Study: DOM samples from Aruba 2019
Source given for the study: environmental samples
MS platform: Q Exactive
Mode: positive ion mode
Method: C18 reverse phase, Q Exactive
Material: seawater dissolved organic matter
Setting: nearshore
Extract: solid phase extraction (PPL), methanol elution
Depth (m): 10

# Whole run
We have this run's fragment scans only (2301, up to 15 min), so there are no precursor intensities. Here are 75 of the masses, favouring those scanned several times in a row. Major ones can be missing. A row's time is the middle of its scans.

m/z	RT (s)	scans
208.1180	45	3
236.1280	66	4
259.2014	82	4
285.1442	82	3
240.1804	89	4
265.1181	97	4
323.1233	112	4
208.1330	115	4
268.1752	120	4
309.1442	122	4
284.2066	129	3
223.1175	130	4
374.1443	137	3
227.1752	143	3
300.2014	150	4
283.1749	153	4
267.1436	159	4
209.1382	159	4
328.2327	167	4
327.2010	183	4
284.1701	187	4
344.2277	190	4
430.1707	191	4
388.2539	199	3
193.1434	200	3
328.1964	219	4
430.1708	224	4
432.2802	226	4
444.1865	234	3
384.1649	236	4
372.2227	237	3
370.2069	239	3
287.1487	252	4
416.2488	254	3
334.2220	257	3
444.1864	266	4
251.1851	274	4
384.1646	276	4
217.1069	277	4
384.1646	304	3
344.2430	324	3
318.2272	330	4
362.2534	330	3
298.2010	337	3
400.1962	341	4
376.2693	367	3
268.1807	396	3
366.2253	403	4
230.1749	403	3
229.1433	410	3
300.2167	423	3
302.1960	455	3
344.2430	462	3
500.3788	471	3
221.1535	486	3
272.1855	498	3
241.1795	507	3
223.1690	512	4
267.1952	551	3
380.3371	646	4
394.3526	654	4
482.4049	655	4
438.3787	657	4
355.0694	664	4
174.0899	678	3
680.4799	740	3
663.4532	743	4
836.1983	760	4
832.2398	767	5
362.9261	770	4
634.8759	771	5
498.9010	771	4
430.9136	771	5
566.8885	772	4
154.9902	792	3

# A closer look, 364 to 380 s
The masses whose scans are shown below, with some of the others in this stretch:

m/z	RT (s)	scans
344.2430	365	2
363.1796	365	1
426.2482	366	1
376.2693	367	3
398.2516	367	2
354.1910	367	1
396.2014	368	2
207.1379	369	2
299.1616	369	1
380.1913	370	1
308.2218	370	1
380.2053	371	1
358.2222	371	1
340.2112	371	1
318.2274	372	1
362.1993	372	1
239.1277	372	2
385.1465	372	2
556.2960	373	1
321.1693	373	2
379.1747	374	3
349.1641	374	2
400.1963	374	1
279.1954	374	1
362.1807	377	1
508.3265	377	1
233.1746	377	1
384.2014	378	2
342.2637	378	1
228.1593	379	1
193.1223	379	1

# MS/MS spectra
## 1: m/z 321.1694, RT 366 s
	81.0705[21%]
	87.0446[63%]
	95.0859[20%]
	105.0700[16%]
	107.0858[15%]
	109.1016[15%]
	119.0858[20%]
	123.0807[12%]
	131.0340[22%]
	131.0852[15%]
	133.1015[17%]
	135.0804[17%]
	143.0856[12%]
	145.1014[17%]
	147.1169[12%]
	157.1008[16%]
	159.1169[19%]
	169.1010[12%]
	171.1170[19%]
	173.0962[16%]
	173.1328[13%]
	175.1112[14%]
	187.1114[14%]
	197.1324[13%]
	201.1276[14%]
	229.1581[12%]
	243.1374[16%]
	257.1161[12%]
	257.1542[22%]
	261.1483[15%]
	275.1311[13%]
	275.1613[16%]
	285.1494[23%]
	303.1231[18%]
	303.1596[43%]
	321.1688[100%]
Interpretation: Likely formula C18H24O5 ([M+H]+, ion C18H25O5+). Confidence 0.86.
Assigned peaks:
  81.0705 = C6H9+
  87.0446 = C4H7O2+
  95.0859 = C7H11+
  105.0700 = C8H9+
  107.0858 = C8H11+
  109.1016 = C8H13+
  119.0858 = C9H11+
  123.0807 = C8H11O+
  131.0340 = C5H7O4+
  131.0852 = C10H11+
  133.1015 = C10H13+
  135.0804 = C9H11O+
  143.0856 = C11H11+
  145.1014 = C11H13+
  147.1169 = C11H15+
  157.1008 = C12H13+
  159.1169 = C12H15+
  169.1010 = C13H13+
  171.1170 = C13H15+
  173.0962 = C12H13O+
  173.1328 = C13H17+
  175.1112 = C12H15O+
  187.1114 = C13H15O+
  197.1324 = C15H17+
  201.1276 = C14H17O+
  257.1542 = C17H21O2+ (CH2O2 + H2O lost)
  261.1483 = C16H21O3+ (C2H4O2 lost)
  285.1494 = C18H21O3+ (2 H2O lost)
  303.1596 = C18H23O4+ (H2O lost)
  321.1688 = C18H25O5+ (precursor)

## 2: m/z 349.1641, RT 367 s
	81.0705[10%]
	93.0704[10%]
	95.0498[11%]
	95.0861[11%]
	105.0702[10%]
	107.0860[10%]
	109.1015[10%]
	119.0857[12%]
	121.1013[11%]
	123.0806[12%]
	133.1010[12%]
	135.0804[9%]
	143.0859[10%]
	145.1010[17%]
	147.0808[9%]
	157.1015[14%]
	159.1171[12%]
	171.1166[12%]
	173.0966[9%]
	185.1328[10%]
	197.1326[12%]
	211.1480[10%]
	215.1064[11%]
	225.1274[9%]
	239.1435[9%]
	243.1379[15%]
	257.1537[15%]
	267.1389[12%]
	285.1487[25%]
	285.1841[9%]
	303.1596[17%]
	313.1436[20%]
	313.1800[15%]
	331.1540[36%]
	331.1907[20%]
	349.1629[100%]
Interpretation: Precursor loses H2O to 331.1540, 2 H2O to 313.1436, CH2O2 to 303.1596, CH2O2 + H2O to 285.1487. Low-mass fragments fit 159.1171 C12H15+, 157.1015 C12H13+, 145.1010 C11H13+, 143.0859 C11H11+, 135.0804 C9H11O+, 133.1010 C10H13+, 123.0806 C8H11O+, 121.1013 C9H13+, 119.0857 C9H11+, 109.1015 C8H13+, 107.0860 C8H11+, 105.0702 C8H9+, 95.0861 C7H11+, 93.0704 C7H9+.

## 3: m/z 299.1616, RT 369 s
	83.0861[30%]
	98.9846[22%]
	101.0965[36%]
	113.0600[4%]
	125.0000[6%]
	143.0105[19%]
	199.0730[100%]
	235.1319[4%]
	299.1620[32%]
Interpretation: Tentatively Bis(2-butoxyethyl) hydrogen phosphate, CCCCOCCOP(=O)(O)OCCOCCCC (C12H27O6P, [M+H]+). Confidence 0.60.
Assigned peaks:
  83.0861 = C6H11+
  98.9846 = H4O4P+
  101.0965 = C6H13O+
  113.0600 = C6H9O2+
  125.0000 = C2H6O4P+
  143.0105 = C2H8O5P+
  199.0730 = C6H16O5P+
  299.1620 = C12H28O6P+ (precursor)
Ranked candidates for C12H27O6P [M+H]+:
  Bis(2-butoxyethyl) hydrogen phosphate, CCCCOCCOP(=O)(O)OCCOCCCC, p=0.60
  none of these, p=0.40

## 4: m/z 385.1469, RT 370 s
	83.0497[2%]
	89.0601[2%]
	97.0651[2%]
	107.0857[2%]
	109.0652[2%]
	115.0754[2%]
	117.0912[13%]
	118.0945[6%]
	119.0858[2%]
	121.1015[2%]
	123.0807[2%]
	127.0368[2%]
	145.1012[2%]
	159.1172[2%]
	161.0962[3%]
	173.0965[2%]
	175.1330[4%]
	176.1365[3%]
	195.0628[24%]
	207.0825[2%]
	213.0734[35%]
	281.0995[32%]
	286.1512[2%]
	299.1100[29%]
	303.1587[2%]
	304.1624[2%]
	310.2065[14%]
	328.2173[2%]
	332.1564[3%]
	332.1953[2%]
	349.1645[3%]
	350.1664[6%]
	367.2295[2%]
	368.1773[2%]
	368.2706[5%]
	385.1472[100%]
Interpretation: Tentatively CC(O)CC(=O)OC(C)CC(=O)OC(C)CC(=O)OC(C)CC(=O)O or a related isomer (C16H26O9, [M+Na]+). Confidence 0.51.
Assigned peaks:
  83.0497 = C5H7O+
  89.0601 = C4H9O2+
  97.0651 = C6H9O+
  107.0857 = C8H11+
  109.0652 = C7H9O+
  115.0754 = C6H11O2+
  117.0912 = C6H13O2+
  119.0858 = C9H11+
  121.1015 = C9H13+
  123.0807 = C8H11O+
  127.0368 = C4H8NaO3+
  145.1012 = C11H13+
  159.1172 = C12H15+
  161.0962 = C11H13O+
  173.0965 = C12H13O+
  175.1330 = C9H19O3+
  195.0628 = C8H12NaO4+
  213.0734 = C8H14NaO5+
  281.0995 = C12H18NaO6+
  299.1100 = C12H20NaO7+ (C4H6O2 lost)
  385.1472 = C16H26NaO9+ (precursor)
Ranked candidates for C16H26O9 [M+Na]+:
  CC(O)CC(=O)OC(C)CC(=O)OC(C)CC(=O)OC(C)CC(=O)O, p=0.40
  none of these, p=0.60

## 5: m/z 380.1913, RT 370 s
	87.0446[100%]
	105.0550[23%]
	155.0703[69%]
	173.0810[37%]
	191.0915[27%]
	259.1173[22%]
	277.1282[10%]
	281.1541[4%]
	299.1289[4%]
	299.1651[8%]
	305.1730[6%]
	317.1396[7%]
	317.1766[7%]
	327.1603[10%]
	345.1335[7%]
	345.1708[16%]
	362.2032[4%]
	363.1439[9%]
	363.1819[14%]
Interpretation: Comes out with scan 4, and together they fit one molecule, C16H26O9, as [M+Na]+ there and [M+NH4]+ here. Tentatively CC(O)CC(=O)OC(C)CC(=O)OC(C)CC(=O)OC(C)CC(=O)O (C16H26O9, [M+NH4]+). Confidence 0.69.
Assigned peaks:
  87.0446 = C4H7O2+
  105.0550 = C4H9O3+
  155.0703 = C8H11O3+
  173.0810 = C8H13O4+
  191.0915 = C8H15O5+
  259.1173 = C12H19O6+
  277.1282 = C12H21O7+
Ranked candidates for C16H26O9 [M+NH4]+:
  CC(O)CC(=O)OC(C)CC(=O)OC(C)CC(=O)OC(C)CC(=O)O, p=0.69
  none of these, p=0.31

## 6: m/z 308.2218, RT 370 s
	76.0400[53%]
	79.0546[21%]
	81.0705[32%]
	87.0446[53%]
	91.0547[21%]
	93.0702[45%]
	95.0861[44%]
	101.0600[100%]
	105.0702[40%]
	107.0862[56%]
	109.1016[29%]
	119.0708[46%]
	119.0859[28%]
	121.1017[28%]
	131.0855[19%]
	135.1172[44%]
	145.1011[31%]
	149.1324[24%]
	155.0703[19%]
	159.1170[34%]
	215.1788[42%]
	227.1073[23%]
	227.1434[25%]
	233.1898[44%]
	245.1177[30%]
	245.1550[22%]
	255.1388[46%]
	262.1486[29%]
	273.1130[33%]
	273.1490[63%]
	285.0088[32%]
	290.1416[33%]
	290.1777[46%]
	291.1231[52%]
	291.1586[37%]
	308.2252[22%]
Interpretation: The ion is C18H30NO3+. Confidence 0.91.
Assigned peaks:
  76.0400 = C2H6NO2+
  79.0546 = C6H7+
  81.0705 = C6H9+
  87.0446 = C4H7O2+
  91.0547 = C7H7+
  93.0702 = C7H9+
  95.0861 = C7H11+
  101.0600 = C5H9O2+
  105.0702 = C8H9+
  107.0862 = C8H11+
  109.1016 = C8H13+
  119.0708 = C5H11O3+
  119.0859 = C9H11+
  121.1017 = C9H13+
  131.0855 = C10H11+
  135.1172 = C10H15+
  145.1011 = C11H13+
  149.1324 = C11H17+
  155.0703 = C8H11O3+
  159.1170 = C12H15+
  227.1434 = C16H19O+
  233.1898 = C16H25O+ (C2H5NO2 lost)
  245.1550 = C16H21O2+
  308.2252 = C18H30NO3+ (precursor)

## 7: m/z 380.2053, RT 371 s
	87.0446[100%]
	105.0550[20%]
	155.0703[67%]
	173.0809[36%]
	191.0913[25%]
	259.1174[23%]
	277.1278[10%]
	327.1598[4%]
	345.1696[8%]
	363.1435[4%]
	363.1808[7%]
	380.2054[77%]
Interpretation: Likely formula C20H26O6 ([M+NH4]+, ion C20H30NO6+). Confidence 0.96.
Assigned peaks:
  87.0446 = C4H7O2+
  105.0550 = C4H9O3+
  155.0703 = C8H11O3+
  173.0809 = C8H13O4+
  191.0913 = C8H15O5+
  259.1174 = C12H19O6+
  327.1598 = C20H23O4+ (2 H2O + NH3 lost)
  345.1696 = C20H25O5+ (H2O + NH3 lost)
  363.1808 = C20H27O6+ (NH3 lost)
  380.2054 = C20H30NO6+ (precursor)

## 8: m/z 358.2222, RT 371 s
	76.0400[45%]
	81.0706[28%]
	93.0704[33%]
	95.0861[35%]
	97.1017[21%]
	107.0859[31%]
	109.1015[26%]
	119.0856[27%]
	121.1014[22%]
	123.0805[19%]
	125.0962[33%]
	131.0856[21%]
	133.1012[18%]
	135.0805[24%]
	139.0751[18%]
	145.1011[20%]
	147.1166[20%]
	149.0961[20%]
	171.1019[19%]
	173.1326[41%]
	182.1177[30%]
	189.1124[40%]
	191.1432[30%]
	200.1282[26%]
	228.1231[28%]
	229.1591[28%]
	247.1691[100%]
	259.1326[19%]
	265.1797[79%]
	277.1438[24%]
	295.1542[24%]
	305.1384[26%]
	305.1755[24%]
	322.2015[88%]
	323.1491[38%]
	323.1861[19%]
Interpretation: Likely formula C18H31NO6 ([M+H]+, ion C18H32NO6+). Confidence 0.86.
Assigned peaks:
  76.0400 = C2H6NO2+
  81.0706 = C6H9+
  93.0704 = C7H9+
  95.0861 = C7H11+
  97.1017 = C7H13+
  107.0859 = C8H11+
  109.1015 = C8H13+
  119.0856 = C9H11+
  121.1014 = C9H13+
  123.0805 = C8H11O+
  125.0962 = C8H13O+
  131.0856 = C10H11+
  133.1012 = C10H13+
  135.0805 = C9H11O+
  139.0751 = C8H11O2+
  145.1011 = C11H13+
  147.1166 = C11H15+
  149.0961 = C10H13O+
  171.1019 = C9H15O3+
  173.1326 = C13H17+
  182.1177 = C10H16NO2+
  189.1124 = C9H17O4+
  191.1432 = C13H19O+
  200.1282 = C10H18NO3+
  228.1231 = C11H18NO4+
  229.1591 = C16H21O+
  247.1691 = C16H23O2+
  259.1326 = C16H19O3+
  265.1797 = C16H25O3+ (C2H7NO3 lost)
  277.1438 = C16H21O4+
  295.1542 = C16H23O5+
  305.1755 = C18H25O4+ (2 H2O + NH3 lost)
  322.2015 = C18H28NO4+ (2 H2O lost)
  323.1861 = C18H27O5+ (H2O + NH3 lost)

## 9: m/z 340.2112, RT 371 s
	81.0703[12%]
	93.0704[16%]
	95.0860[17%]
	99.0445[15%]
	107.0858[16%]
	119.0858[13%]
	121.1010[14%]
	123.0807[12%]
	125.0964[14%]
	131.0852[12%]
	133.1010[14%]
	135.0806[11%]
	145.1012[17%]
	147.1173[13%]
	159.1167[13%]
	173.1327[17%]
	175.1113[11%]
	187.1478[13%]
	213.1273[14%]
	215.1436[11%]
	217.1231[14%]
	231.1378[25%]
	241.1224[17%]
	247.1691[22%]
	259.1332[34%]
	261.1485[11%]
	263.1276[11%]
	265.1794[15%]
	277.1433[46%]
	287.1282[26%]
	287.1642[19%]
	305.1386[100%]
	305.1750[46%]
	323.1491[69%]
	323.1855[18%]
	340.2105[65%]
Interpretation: Elutes with scan 8, and the two masses fit one molecule, C18H31NO6, as [M+H]+ there and [M+H-H2O]+ here. That would make the ion C18H30NO5+.
Assigned peaks:
  81.0703 = C6H9+
  93.0704 = C7H9+
  95.0860 = C7H11+
  99.0445 = C5H7O2+
  107.0858 = C8H11+
  119.0858 = C9H11+
  121.1010 = C9H13+
  123.0807 = C8H11O+
  125.0964 = C8H13O+
  131.0852 = C10H11+
  133.1010 = C10H13+
  135.0806 = C9H11O+
  145.1012 = C11H13+
  147.1173 = C11H15+
  159.1167 = C12H15+
  173.1327 = C13H17+
  175.1113 = C12H15O+
  187.1478 = C14H19+
  213.1273 = C15H17O+
  215.1436 = C15H19O+
  231.1378 = C15H19O2+
  241.1224 = C16H17O2+
  247.1691 = C16H23O2+ (C2H7NO3 lost)
  259.1332 = C16H19O3+
  261.1485 = C16H21O3+
  263.1276 = C15H19O4+
  265.1794 = C16H25O3+ (C2H5NO2 lost)
  277.1433 = C16H21O4+
  287.1642 = C18H23O3+ (2 H2O + NH3 lost)
  305.1750 = C18H25O4+ (H2O + NH3 lost)
  323.1855 = C18H27O5+ (NH3 lost)
  340.2105 = C18H30NO5+ (precursor)

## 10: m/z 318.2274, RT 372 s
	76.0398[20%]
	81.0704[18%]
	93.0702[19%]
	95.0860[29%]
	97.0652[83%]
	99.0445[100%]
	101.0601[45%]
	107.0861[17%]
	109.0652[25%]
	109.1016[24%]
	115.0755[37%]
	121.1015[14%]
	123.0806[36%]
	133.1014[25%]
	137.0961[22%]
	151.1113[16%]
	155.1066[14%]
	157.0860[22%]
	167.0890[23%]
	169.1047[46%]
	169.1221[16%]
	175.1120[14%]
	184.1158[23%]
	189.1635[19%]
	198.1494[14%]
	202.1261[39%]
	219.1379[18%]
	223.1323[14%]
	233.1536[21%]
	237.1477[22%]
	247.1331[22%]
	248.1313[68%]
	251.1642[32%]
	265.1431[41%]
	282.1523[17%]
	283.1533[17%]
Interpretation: Best ion formula, uncertain: C16H32NO5+. This ion alone may not settle the call. Confidence 0.89.
Assigned peaks:
  76.0398 = C2H6NO2+
  81.0704 = C6H9+
  93.0702 = C7H9+
  95.0860 = C7H11+
  97.0652 = C6H9O+
  99.0445 = C5H7O2+
  101.0601 = C5H9O2+
  107.0861 = C8H11+
  109.0652 = C7H9O+
  109.1016 = C8H13+
  115.0755 = C6H11O2+
  121.1015 = C9H13+
  123.0806 = C8H11O+
  133.1014 = C10H13+
  137.0961 = C9H13O+
  151.1113 = C10H15O+
  155.1066 = C9H15O2+
  157.0860 = C8H13O3+
  169.1221 = C10H17O2+
  189.1635 = C14H21+
  198.1494 = C11H20NO2+
  219.1379 = C14H19O2+
  223.1323 = C13H19O3+
  233.1536 = C15H21O2+
  251.1642 = C15H23O3+

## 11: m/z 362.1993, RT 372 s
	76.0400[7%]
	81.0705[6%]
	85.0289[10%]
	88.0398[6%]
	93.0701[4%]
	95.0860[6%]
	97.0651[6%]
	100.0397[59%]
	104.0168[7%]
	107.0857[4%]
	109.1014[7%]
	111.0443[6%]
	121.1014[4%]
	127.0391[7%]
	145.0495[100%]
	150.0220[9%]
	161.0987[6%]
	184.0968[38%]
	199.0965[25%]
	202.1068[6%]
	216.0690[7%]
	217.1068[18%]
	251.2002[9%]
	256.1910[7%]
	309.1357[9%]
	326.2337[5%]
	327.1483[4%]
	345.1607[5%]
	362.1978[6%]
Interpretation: Likely formula C17H31NO5S ([M+H]+, ion C17H32NO5S+). A better scan would help confirm this. Confidence 0.78.
Assigned peaks:
  76.0400 = C2H6NO2+
  81.0705 = C6H9+
  85.0289 = C4H5O2+
  88.0398 = C3H6NO2+
  93.0701 = C7H9+
  95.0860 = C7H11+
  97.0651 = C6H9O+
  100.0397 = C4H6NO2+
  104.0168 = C3H6NOS+
  107.0857 = C8H11+
  109.1014 = C8H13+
  111.0443 = C6H7O2+
  121.1014 = C9H13+
  127.0391 = C6H7O3+
  145.0495 = C6H9O4+
  150.0220 = C4H8NO3S+
  184.0968 = C9H14NO3+
  199.0965 = C10H15O4+
  202.1068 = C9H16NO4+
  216.0690 = C9H14NO3S+
  217.1068 = C10H17O5+
  251.2002 = C16H27O2+
  256.1910 = C14H26NO3+
  362.1978 = C17H32NO5S+ (precursor)

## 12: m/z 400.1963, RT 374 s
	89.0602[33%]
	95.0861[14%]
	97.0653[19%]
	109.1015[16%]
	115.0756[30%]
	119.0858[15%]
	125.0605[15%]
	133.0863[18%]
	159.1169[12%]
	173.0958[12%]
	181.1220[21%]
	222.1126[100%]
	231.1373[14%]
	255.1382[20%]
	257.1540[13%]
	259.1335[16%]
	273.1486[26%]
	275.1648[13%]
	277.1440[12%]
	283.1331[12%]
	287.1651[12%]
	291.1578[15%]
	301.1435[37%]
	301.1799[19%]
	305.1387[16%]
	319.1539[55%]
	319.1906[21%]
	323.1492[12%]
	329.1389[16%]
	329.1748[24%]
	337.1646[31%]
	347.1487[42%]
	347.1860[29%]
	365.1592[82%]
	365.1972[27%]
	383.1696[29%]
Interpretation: The ion is C19H30NO8+. Confidence 1.00.
Assigned peaks:
  89.0602 = C4H9O2+
  95.0861 = C7H11+
  97.0653 = C6H9O+
  109.1015 = C8H13+
  115.0756 = C6H11O2+
  119.0858 = C9H11+
  125.0605 = C7H9O2+
  133.0863 = C6H13O3+
  159.1169 = C12H15+
  173.0958 = C12H13O+
  181.1220 = C11H17O2+
  222.1126 = C12H16NO3+
  255.1382 = C17H19O2+
  257.1540 = C17H21O2+
  259.1335 = C16H19O3+
  273.1486 = C17H21O3+
  275.1648 = C17H23O3+
  277.1440 = C16H21O4+
  283.1331 = C18H19O3+
  287.1651 = C18H23O3+
  301.1435 = C18H21O4+
  305.1387 = C17H21O5+
  319.1539 = C18H23O5+
  323.1492 = C17H23O6+ (C2H7NO2 lost)
  329.1389 = C19H21O5+
  337.1646 = C18H25O6+ (CH5NO2 lost)
  347.1487 = C19H23O6+ (2 H2O + NH3 lost)
  365.1592 = C19H25O7+ (H2O + NH3 lost)
  383.1696 = C19H27O8+ (NH3 lost)

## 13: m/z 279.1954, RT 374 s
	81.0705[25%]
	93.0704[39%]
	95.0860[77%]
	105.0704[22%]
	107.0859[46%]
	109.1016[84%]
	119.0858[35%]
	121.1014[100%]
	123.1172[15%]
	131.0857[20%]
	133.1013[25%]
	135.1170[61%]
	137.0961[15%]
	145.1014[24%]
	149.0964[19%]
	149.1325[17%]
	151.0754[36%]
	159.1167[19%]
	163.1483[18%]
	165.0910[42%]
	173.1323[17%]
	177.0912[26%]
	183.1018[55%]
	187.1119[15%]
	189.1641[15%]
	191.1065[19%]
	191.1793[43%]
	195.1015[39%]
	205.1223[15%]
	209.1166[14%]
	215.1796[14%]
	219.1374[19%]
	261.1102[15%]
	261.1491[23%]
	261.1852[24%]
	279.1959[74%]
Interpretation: The ion is C17H27O3+. Confidence 0.99.
Assigned peaks:
  81.0705 = C6H9+
  93.0704 = C7H9+
  95.0860 = C7H11+
  105.0704 = C8H9+
  107.0859 = C8H11+
  109.1016 = C8H13+
  119.0858 = C9H11+
  121.1014 = C9H13+
  123.1172 = C9H15+
  131.0857 = C10H11+
  133.1013 = C10H13+
  135.1170 = C10H15+
  137.0961 = C9H13O+
  145.1014 = C11H13+
  149.0964 = C10H13O+
  149.1325 = C11H17+
  151.0754 = C9H11O2+
  159.1167 = C12H15+
  163.1483 = C12H19+
  165.0910 = C10H13O2+
  173.1323 = C13H17+
  177.0912 = C11H13O2+
  183.1018 = C10H15O3+ (C7H12 lost)
  189.1641 = C14H21+ (C3H6O3 lost)
  191.1065 = C12H15O2+ (C5H12O lost)
  191.1793 = C14H23+ (C3H4O3 lost)
  195.1015 = C11H15O3+ (C6H12 lost)
  205.1223 = C13H17O2+ (C4H10O lost)
  209.1166 = C12H17O3+ (C5H10 lost)
  215.1796 = C16H23+ (CH2O2 + H2O lost)
  219.1374 = C14H19O2+ (C3H8O lost)
  261.1852 = C17H25O2+ (H2O lost)
  279.1959 = C17H27O3+ (precursor)

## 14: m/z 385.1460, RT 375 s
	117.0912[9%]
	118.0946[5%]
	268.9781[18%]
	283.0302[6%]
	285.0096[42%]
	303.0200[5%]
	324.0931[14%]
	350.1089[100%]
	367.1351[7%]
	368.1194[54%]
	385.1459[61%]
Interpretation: Best ion formula, uncertain: C16H26NaO9+. A better scan would help confirm this.

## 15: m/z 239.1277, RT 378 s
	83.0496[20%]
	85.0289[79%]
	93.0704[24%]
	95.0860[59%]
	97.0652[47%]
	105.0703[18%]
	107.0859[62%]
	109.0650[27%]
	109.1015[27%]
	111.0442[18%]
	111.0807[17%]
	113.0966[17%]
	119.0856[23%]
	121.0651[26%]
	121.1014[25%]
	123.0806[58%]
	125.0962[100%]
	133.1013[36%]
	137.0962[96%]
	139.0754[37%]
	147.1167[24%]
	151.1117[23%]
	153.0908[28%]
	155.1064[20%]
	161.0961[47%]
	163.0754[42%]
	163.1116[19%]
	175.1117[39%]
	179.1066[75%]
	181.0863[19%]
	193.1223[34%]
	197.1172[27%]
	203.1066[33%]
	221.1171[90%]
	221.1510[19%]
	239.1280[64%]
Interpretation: Likely formula C13H18O4 ([M+H]+, ion C13H19O4+). Confidence 0.96.
Assigned peaks:
  83.0496 = C5H7O+
  85.0289 = C4H5O2+
  93.0704 = C7H9+
  95.0860 = C7H11+
  97.0652 = C6H9O+
  105.0703 = C8H9+
  107.0859 = C8H11+
  109.0650 = C7H9O+
  109.1015 = C8H13+
  111.0442 = C6H7O2+
  111.0807 = C7H11O+
  113.0966 = C7H13O+
  119.0856 = C9H11+
  121.0651 = C8H9O+
  121.1014 = C9H13+
  123.0806 = C8H11O+
  125.0962 = C8H13O+
  133.1013 = C10H13+
  137.0962 = C9H13O+
  139.0754 = C8H11O2+
  147.1167 = C11H15+ (C2H4O4 lost)
  151.1117 = C10H15O+ (C3H4O3 lost)
  153.0908 = C9H13O2+ (C4H6O2 lost)
  155.1064 = C9H15O2+ (C4H4O2 lost)
  161.0961 = C11H13O+ (C2H6O3 lost)
  163.0754 = C10H11O2+ (C3H8O2 lost)
  163.1116 = C11H15O+ (C2H4O3 lost)
  175.1117 = C12H15O+ (CH2O2 + H2O lost)
  179.1066 = C11H15O2+ (C2H4O2 lost)
  181.0863 = C10H13O3+ (C3H6O lost)
  193.1223 = C12H17O2+ (CH2O2 lost)
  197.1172 = C11H17O3+ (C2H2O lost)
  203.1066 = C13H15O2+ (2 H2O lost)
  221.1171 = C13H17O3+ (H2O lost)
  239.1280 = C13H19O4+ (precursor)

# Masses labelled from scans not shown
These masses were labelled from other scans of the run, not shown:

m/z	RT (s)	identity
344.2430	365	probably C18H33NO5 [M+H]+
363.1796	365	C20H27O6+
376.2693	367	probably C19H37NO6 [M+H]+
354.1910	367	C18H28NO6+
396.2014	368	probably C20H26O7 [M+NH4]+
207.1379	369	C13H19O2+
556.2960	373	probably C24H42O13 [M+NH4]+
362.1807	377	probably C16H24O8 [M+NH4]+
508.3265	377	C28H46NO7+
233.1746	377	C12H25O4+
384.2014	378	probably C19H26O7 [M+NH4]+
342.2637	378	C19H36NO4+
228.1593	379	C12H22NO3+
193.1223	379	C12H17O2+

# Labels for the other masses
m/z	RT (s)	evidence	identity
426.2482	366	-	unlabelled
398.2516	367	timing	probably [M+Na]+ of the molecule that gives 376.2693 (C19H37NO6)
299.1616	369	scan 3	tentatively Bis(2-butoxyethyl) hydrogen phosphate, C12H27O6P [M+H]+, usually a lab contaminant
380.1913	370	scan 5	tentatively CC(O)CC(=O)OC(C)CC(=O)OC(C)CC(=O)OC(C)CC(=O)O, C16H26O9 [M+NH4]+
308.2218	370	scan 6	C18H30NO3+
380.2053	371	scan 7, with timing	probably C20H26O6 [M+NH4]+, though it may just be [M+Na]+ of the molecule that gives 358.2222 (C18H31NO6)
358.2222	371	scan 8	probably C18H31NO6 [M+H]+
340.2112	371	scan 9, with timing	probably [M+H-H2O]+ of the molecule that gives 358.2222 (C18H31NO6)
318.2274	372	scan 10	tentatively C16H32NO5+
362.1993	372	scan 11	probably C17H31NO5S [M+H]+
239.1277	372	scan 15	probably C13H18O4 [M+H]+
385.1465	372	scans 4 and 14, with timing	probably [M+Na]+ of the molecule that gives 380.1913 (C16H26O9)
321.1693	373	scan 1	probably C18H24O5 [M+H]+
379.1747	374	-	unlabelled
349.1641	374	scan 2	unlabelled
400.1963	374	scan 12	C19H30NO8+
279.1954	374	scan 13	C17H27O3+

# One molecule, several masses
- At 367 s, 2 masses probably come from one molecule, C19H37NO6: 376.2693 [M+H]+ and 398.2516 [M+Na]+.
- At 370 s, 2 masses probably come from one molecule, tentatively CC(O)CC(=O)OC(C)CC(=O)OC(C)CC(=O)OC(C)CC(=O)O (C16H26O9): 380.1913 [M+NH4]+ and 385.1465 [M+Na]+.
- At 371 s, 2 masses probably come from one molecule, C18H31NO6: 358.2222 [M+H]+ and 340.2112 [M+H-H2O]+.